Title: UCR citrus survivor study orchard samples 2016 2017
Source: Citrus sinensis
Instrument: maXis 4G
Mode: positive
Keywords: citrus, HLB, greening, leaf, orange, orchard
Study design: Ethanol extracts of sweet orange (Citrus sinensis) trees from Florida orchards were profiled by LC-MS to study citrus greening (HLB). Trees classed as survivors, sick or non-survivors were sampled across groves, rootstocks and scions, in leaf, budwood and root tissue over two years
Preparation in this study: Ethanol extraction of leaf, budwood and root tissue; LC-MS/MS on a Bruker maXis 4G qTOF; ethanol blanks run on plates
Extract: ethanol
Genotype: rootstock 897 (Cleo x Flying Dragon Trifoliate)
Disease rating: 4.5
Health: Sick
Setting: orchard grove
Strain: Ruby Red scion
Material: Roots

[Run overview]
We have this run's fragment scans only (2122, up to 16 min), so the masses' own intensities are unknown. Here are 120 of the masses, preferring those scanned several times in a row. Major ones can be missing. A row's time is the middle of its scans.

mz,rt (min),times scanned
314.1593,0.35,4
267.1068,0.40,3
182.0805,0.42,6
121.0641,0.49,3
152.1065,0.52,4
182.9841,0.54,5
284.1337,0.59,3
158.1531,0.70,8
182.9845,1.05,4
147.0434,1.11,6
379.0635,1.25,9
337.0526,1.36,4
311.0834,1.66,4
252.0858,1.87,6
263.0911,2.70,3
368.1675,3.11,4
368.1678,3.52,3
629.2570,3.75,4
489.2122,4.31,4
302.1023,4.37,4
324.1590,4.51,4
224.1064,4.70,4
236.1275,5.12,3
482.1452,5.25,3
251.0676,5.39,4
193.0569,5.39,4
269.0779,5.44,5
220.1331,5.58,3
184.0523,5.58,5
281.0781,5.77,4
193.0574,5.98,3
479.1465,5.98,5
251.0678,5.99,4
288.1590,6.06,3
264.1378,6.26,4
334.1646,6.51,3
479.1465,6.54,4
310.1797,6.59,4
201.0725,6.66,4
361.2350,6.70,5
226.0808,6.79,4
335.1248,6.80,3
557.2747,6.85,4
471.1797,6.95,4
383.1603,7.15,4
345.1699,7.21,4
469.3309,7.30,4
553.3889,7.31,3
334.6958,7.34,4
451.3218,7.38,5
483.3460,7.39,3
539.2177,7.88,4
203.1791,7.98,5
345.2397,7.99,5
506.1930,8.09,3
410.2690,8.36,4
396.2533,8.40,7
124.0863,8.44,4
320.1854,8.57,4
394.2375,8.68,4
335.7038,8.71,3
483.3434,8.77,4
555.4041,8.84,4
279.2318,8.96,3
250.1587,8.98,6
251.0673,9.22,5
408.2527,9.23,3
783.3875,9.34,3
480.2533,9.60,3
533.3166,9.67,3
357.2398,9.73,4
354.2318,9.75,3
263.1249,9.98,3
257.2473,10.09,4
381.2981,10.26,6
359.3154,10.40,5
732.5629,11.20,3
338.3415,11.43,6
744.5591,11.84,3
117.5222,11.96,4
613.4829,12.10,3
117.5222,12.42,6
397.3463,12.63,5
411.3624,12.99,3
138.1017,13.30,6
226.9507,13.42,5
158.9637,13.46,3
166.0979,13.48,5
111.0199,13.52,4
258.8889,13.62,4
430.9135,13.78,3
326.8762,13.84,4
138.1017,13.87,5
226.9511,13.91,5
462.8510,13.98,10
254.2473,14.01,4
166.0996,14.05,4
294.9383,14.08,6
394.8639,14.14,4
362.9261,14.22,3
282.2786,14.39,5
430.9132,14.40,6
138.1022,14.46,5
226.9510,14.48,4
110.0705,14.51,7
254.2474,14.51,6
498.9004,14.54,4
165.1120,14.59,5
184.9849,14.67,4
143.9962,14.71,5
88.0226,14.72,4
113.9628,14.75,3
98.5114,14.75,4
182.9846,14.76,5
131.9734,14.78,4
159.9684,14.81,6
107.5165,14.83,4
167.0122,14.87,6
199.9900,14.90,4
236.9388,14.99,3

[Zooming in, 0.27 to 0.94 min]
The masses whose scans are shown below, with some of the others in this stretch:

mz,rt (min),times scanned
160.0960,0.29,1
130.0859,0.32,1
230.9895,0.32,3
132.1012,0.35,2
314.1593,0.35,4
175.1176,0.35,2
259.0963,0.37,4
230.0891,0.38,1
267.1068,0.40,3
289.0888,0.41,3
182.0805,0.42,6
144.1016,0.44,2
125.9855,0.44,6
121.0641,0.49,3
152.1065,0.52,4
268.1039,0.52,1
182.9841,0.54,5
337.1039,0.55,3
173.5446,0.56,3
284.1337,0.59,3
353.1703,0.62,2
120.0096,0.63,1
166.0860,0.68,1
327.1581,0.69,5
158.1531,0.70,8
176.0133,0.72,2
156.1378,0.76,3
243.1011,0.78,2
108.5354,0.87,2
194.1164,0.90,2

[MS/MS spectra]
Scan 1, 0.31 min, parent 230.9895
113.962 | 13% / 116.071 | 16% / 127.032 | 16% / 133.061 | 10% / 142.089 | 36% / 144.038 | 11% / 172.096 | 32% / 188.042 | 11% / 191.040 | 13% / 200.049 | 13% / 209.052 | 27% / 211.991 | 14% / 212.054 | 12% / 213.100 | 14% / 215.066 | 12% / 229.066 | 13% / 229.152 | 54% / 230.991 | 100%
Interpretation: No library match. Formula: undetermined.

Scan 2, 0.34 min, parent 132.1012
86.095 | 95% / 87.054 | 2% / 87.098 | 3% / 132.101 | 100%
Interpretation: Ion C6H14NO2+, likely [M+H]+ of C6H13NO2; structure open. Estimated probability 0.89. Class: Carboxylic acids and derivatives. This scan alone may not settle the call.
Possible structures for C6H13NO2 [M+H]+ (probability):
23% Leucine, CC(C)CC(N)C(=O)O
77% none of these
Peak assignments:
86.095: C5H12N+ loss of CH2O2
132.101: C6H14NO2+ (precursor)

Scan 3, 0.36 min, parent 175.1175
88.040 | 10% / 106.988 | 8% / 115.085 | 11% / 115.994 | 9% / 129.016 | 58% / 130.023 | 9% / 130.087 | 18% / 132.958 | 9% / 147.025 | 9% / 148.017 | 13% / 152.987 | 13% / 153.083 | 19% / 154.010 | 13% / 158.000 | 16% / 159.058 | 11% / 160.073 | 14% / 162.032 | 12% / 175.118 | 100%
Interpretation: Best ion formula, uncertain: C6H15N4O2+. This scan alone may not settle the call.

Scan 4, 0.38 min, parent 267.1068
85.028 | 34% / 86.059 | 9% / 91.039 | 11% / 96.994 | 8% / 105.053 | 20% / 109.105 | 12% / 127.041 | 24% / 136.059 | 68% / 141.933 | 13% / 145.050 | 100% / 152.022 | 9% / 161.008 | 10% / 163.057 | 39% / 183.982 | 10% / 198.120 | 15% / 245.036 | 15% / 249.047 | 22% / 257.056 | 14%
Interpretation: Composition C10H19O8+; not identified further. This scan alone may not settle the call. Some main peaks are unassigned, so the spectrum may be mixed.

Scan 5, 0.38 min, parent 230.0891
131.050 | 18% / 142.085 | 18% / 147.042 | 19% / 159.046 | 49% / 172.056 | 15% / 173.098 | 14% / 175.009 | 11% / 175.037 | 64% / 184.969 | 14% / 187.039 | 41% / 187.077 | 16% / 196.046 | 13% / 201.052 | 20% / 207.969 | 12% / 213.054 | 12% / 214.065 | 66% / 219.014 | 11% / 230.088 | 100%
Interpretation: Composition C14H13O3+; not identified further. What was isolated is the M+1 isotope of that ion.

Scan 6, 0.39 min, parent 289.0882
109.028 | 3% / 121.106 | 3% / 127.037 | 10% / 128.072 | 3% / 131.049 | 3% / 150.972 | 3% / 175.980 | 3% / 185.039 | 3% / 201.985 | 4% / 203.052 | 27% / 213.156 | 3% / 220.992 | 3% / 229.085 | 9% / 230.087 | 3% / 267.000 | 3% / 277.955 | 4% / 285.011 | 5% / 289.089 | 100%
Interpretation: Ion C10H18NaO8+, likely [M+Na]+ of C10H18O8; structure open. This scan alone may not settle the call. Estimated probability 0.92.
Possible structures for C10H18O8 [M+Na]+ (probability):
45% CC(C)(OC1OC(CO)C(O)C(O)C1O)C(=O)O
55% none of these
Peak assignments:
109.028: C6H5O2+
127.037: C4H8NaO3+ loss of C6H10O5
131.049: C9H7O+
203.052: C6H12NaO6+ loss of C4H6O2
289.089: C10H18NaO8+ (precursor)

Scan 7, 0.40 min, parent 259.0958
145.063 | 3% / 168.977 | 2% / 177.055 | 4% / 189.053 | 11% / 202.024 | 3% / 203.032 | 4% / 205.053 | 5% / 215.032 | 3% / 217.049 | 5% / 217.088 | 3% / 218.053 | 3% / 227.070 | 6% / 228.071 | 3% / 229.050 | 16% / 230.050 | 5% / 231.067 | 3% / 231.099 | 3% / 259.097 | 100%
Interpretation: Best ion formula, uncertain: C15H15O4+.

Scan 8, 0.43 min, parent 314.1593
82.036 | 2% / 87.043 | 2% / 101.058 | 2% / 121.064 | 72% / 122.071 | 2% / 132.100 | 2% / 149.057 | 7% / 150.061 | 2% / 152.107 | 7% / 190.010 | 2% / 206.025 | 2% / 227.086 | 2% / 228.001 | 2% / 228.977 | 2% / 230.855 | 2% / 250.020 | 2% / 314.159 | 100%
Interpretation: Composition C15H24NO6+; not identified further. This scan alone may not settle the call. Estimated probability 0.95.
Peak assignments:
121.064: C8H9O+ loss of C7H15NO5
152.107: C9H14NO+ loss of C6H10O5
314.159: C15H24NO6+ (precursor)

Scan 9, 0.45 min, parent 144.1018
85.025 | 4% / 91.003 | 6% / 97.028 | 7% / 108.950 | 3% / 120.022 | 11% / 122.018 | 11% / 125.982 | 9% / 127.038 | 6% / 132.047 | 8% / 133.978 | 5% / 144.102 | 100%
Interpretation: Best ion formula, uncertain: C7H14NO2+.

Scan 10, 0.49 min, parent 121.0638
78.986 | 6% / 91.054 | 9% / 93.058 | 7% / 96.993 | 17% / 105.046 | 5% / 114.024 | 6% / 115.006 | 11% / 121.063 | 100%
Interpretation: Composition C8H9O+; not identified further. This scan alone may not settle the call.

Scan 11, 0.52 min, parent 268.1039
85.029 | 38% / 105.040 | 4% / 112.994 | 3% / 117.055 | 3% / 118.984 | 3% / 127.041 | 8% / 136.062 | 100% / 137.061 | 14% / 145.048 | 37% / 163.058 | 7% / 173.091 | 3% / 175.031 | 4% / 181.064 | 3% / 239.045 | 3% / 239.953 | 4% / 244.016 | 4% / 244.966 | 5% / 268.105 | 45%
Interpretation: Tentatively Adenosine, Nc1ncnc2c1ncn2C1OC(CO)C(O)C1O or a related isomer (C10H13N5O4, [M+H]+). Estimated probability 0.54.
Possible structures for C10H13N5O4 [M+H]+ (probability):
50% Adenosine, Nc1ncnc2c1ncn2C1OC(CO)C(O)C1O
50% none of these
Peak assignments:
85.029: C4H5O2+ loss of C6H9N5O2
145.048: C6H9O4+ loss of C4H5N5
268.105: C10H14N5O4+ (precursor)

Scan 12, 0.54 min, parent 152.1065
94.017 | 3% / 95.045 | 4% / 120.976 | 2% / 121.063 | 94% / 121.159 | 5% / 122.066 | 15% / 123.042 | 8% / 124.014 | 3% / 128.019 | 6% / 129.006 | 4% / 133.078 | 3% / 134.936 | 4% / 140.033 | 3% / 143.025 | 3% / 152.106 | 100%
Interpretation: Composition C9H14NO+; not identified further. This scan alone may not settle the call.

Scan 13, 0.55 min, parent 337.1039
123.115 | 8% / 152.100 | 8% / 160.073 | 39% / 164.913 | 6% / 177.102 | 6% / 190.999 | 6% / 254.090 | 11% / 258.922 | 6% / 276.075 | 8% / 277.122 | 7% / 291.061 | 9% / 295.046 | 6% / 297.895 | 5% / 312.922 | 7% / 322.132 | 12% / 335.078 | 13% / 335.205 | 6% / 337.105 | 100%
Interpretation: Best ion formula, uncertain: C18H18NaO5+. This ion alone may not settle the call.

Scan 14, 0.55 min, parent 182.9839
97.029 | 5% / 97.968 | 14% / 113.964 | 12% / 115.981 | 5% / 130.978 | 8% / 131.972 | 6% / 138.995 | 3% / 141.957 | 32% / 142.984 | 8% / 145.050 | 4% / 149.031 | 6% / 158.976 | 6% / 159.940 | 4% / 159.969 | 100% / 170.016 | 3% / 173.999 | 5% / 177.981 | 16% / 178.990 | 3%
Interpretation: Likely inorganic or metal-containing ion. Estimated probability 0.80.

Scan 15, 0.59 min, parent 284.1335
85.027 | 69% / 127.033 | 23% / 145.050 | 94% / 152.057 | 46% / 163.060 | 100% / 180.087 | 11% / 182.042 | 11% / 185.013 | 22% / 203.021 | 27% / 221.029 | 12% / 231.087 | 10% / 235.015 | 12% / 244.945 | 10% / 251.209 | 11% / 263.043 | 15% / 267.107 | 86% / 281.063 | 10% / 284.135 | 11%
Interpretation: Best ion formula, uncertain: C10H22NO8+. This scan alone may not settle the call. Estimated probability 0.79.
Peak assignments:
85.027: C4H5O2+
145.050: C6H9O4+
163.060: C6H11O5+ loss of C4H11NO3
180.087: C6H14NO5+ loss of C4H8O3
267.107: C10H19O8+ loss of NH3
284.135: C10H22NO8+ (precursor)

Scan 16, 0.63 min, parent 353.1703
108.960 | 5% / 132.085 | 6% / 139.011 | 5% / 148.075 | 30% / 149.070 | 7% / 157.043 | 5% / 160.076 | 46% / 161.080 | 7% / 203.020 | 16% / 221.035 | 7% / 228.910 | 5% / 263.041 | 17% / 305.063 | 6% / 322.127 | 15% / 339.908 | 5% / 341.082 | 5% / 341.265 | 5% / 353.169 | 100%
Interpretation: Best ion formula, uncertain: C17H25N2O6+. Estimated probability 0.57.
Possible structures for C17H24N2O6 [M+H]+ (probability):
29% CNCCc1c[nH]c2ccc(OC3OC(CO)C(O)C(O)C3O)cc12
6% COC1OC(CO)C(O)C(NCCc2c[nH]c3ccc(O)cc23)C1O
65% none of these
Peak assignments:
148.075: C9H10NO+
149.070: C8H9N2O+
160.076: C10H10NO+ loss of C7H15NO5
322.127: C16H20NO6+ loss of CH5N
353.169: C17H25N2O6+ (precursor)

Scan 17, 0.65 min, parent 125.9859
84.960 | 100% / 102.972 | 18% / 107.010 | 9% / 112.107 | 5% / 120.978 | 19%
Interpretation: Likely calcium adduct ion: CaC3H4NO2+. Estimated probability 0.89.

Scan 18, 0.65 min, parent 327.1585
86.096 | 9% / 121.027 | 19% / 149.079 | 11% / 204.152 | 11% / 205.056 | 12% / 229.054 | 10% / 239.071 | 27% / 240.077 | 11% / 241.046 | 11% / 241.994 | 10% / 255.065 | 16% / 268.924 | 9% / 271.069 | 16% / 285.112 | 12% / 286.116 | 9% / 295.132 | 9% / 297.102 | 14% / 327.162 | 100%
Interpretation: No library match. Formula: undetermined. Precursor loses CH4O to 295.132, C3H6 to 285.112. Fragments with one fitting formula: 86.096 C5H12N+.

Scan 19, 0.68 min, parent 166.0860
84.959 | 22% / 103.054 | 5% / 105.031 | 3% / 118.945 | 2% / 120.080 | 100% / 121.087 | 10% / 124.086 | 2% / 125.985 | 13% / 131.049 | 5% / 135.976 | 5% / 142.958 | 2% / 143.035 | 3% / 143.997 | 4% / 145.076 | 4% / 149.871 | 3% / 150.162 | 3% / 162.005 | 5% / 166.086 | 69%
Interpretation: Phenylalanine, NC(Cc1ccccc1)C(=O)O; C9H11NO2, [M+H]+. No standard was run. Estimated probability 0.91. Class: Carboxylic acids and derivatives. This scan alone may not settle the call.
Possible structures for C9H11NO2 [M+H]+ (probability):
91% Phenylalanine, NC(Cc1ccccc1)C(=O)O
9% none of these
Peak assignments:
103.054: C8H7+ loss of CH5NO2
120.080: C8H10N+ phenylalanine immonium
131.049: C9H7O+ loss of H2O + NH3
166.086: C9H12NO2+ (precursor)

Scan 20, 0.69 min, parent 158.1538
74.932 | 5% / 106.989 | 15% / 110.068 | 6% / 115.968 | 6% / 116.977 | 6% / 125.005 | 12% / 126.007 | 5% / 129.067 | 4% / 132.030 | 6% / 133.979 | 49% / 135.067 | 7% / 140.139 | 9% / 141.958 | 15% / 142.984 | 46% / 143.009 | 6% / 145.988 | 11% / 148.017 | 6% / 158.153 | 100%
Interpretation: Best ion formula, uncertain: C9H20NO+. Some main peaks are unassigned, so the spectrum may be mixed.

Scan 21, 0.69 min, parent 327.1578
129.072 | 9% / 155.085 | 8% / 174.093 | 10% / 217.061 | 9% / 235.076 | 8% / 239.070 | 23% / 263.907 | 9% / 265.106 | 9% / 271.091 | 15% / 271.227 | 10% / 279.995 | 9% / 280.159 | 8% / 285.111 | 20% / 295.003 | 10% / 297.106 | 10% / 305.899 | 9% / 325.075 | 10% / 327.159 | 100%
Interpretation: Best ion formula, uncertain: C20H23O4+. This scan alone may not settle the call.

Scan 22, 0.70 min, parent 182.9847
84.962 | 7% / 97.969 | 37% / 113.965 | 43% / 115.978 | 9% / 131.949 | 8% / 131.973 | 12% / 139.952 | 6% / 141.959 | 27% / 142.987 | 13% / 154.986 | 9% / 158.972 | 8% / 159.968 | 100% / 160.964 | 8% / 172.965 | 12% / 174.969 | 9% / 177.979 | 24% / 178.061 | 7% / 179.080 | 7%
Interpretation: Likely inorganic or metal-containing ion. Estimated probability 0.80.

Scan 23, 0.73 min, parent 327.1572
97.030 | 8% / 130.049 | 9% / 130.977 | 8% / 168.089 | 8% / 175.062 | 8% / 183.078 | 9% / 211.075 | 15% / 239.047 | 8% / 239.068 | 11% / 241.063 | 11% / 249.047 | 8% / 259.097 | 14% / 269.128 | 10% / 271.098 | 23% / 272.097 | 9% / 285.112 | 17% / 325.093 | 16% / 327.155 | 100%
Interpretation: Composition C20H23O4+; not identified further. This scan alone may not settle the call.

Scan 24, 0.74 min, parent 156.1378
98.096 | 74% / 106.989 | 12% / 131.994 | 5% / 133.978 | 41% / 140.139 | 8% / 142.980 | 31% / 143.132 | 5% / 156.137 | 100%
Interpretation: Best ion formula, uncertain: C9H18NO+.

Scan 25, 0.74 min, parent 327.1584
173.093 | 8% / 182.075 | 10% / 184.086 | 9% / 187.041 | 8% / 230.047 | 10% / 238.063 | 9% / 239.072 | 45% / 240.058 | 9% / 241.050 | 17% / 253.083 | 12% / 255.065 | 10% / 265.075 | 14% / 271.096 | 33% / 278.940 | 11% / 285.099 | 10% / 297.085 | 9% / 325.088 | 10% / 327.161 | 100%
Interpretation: Best ion formula, uncertain: C20H23O4+.

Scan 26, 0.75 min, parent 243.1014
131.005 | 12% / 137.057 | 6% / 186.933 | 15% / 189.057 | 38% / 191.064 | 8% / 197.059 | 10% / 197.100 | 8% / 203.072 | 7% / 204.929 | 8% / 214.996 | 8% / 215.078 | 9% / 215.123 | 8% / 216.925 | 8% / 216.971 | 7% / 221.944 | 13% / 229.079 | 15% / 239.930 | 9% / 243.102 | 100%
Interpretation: Composition C15H15O3+; not identified further. This scan alone may not settle the call.

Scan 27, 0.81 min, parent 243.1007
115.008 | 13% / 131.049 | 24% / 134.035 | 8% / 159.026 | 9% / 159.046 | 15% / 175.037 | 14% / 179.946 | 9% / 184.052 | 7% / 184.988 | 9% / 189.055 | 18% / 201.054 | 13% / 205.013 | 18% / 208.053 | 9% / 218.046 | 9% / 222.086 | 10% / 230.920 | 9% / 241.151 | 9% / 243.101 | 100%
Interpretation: Best ion formula, uncertain: C15H15O3+.

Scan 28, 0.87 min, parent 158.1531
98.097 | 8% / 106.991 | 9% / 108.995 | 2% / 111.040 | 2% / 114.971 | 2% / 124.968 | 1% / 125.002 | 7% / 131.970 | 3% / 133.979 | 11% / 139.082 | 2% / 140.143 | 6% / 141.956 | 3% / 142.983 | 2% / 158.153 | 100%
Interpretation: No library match. Formula: undetermined. Fragments with one fitting formula: 140.143 C9H18N+, 98.097 C6H12N+.

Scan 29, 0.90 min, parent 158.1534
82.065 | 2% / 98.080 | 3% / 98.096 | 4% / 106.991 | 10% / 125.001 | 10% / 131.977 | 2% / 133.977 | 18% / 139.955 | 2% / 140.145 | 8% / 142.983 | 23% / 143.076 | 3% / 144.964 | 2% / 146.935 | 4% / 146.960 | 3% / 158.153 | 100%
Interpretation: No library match. Formula: undetermined. Fragments with one fitting formula: 98.096 C6H12N+.

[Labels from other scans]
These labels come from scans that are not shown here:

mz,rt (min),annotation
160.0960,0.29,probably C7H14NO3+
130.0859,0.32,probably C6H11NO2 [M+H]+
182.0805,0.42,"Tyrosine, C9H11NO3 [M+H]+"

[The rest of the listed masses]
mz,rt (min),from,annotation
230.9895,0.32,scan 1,unknown
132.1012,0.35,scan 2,probably C6H13NO2 [M+H]+
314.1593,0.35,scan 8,probably C15H24NO6+
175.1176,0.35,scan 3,tentatively C6H15N4O2+
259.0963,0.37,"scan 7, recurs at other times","tentatively C15H15O4+ (perhaps background, or a peak's tail)"
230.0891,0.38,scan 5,perhaps an isotope peak of C14H13O3+
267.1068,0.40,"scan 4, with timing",probably [M+H]+ of the molecule that gives 289.0888 (C10H18O8)
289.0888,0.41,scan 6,probably C10H18O8 [M+Na]+
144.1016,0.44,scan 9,tentatively C7H14NO2+
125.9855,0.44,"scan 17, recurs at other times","probably a calcium adduct ion (perhaps background, or a peak's tail)"
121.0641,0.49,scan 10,probably C8H9O+
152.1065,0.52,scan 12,probably C9H14NO+
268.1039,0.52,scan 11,"tentatively Adenosine or an isomer, C10H13N5O4 [M+H]+"
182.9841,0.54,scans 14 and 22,probably an inorganic or metal-containing ion
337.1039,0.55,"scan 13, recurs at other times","tentatively C18H18NaO5+ (perhaps background, or a peak's tail)"
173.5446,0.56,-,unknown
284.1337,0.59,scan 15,tentatively C10H22NO8+
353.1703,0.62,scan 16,tentatively C17H25N2O6+
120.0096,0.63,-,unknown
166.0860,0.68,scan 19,"likely Phenylalanine, C9H11NO2 [M+H]+"
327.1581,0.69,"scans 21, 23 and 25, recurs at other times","tentatively C20H23O4+ (perhaps background, or a peak's tail)"
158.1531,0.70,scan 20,tentatively C9H20NO+ (the spectrum may be mixed)
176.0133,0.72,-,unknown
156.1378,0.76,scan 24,tentatively C9H18NO+
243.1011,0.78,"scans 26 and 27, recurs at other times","probably C15H15O3+ (perhaps background, or a peak's tail)"
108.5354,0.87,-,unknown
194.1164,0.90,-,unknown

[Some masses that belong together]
- At 0.41 min, 2 masses probably come from one molecule, C10H18O8: 289.0888 [M+Na]+ and 267.1068 [M+H]+.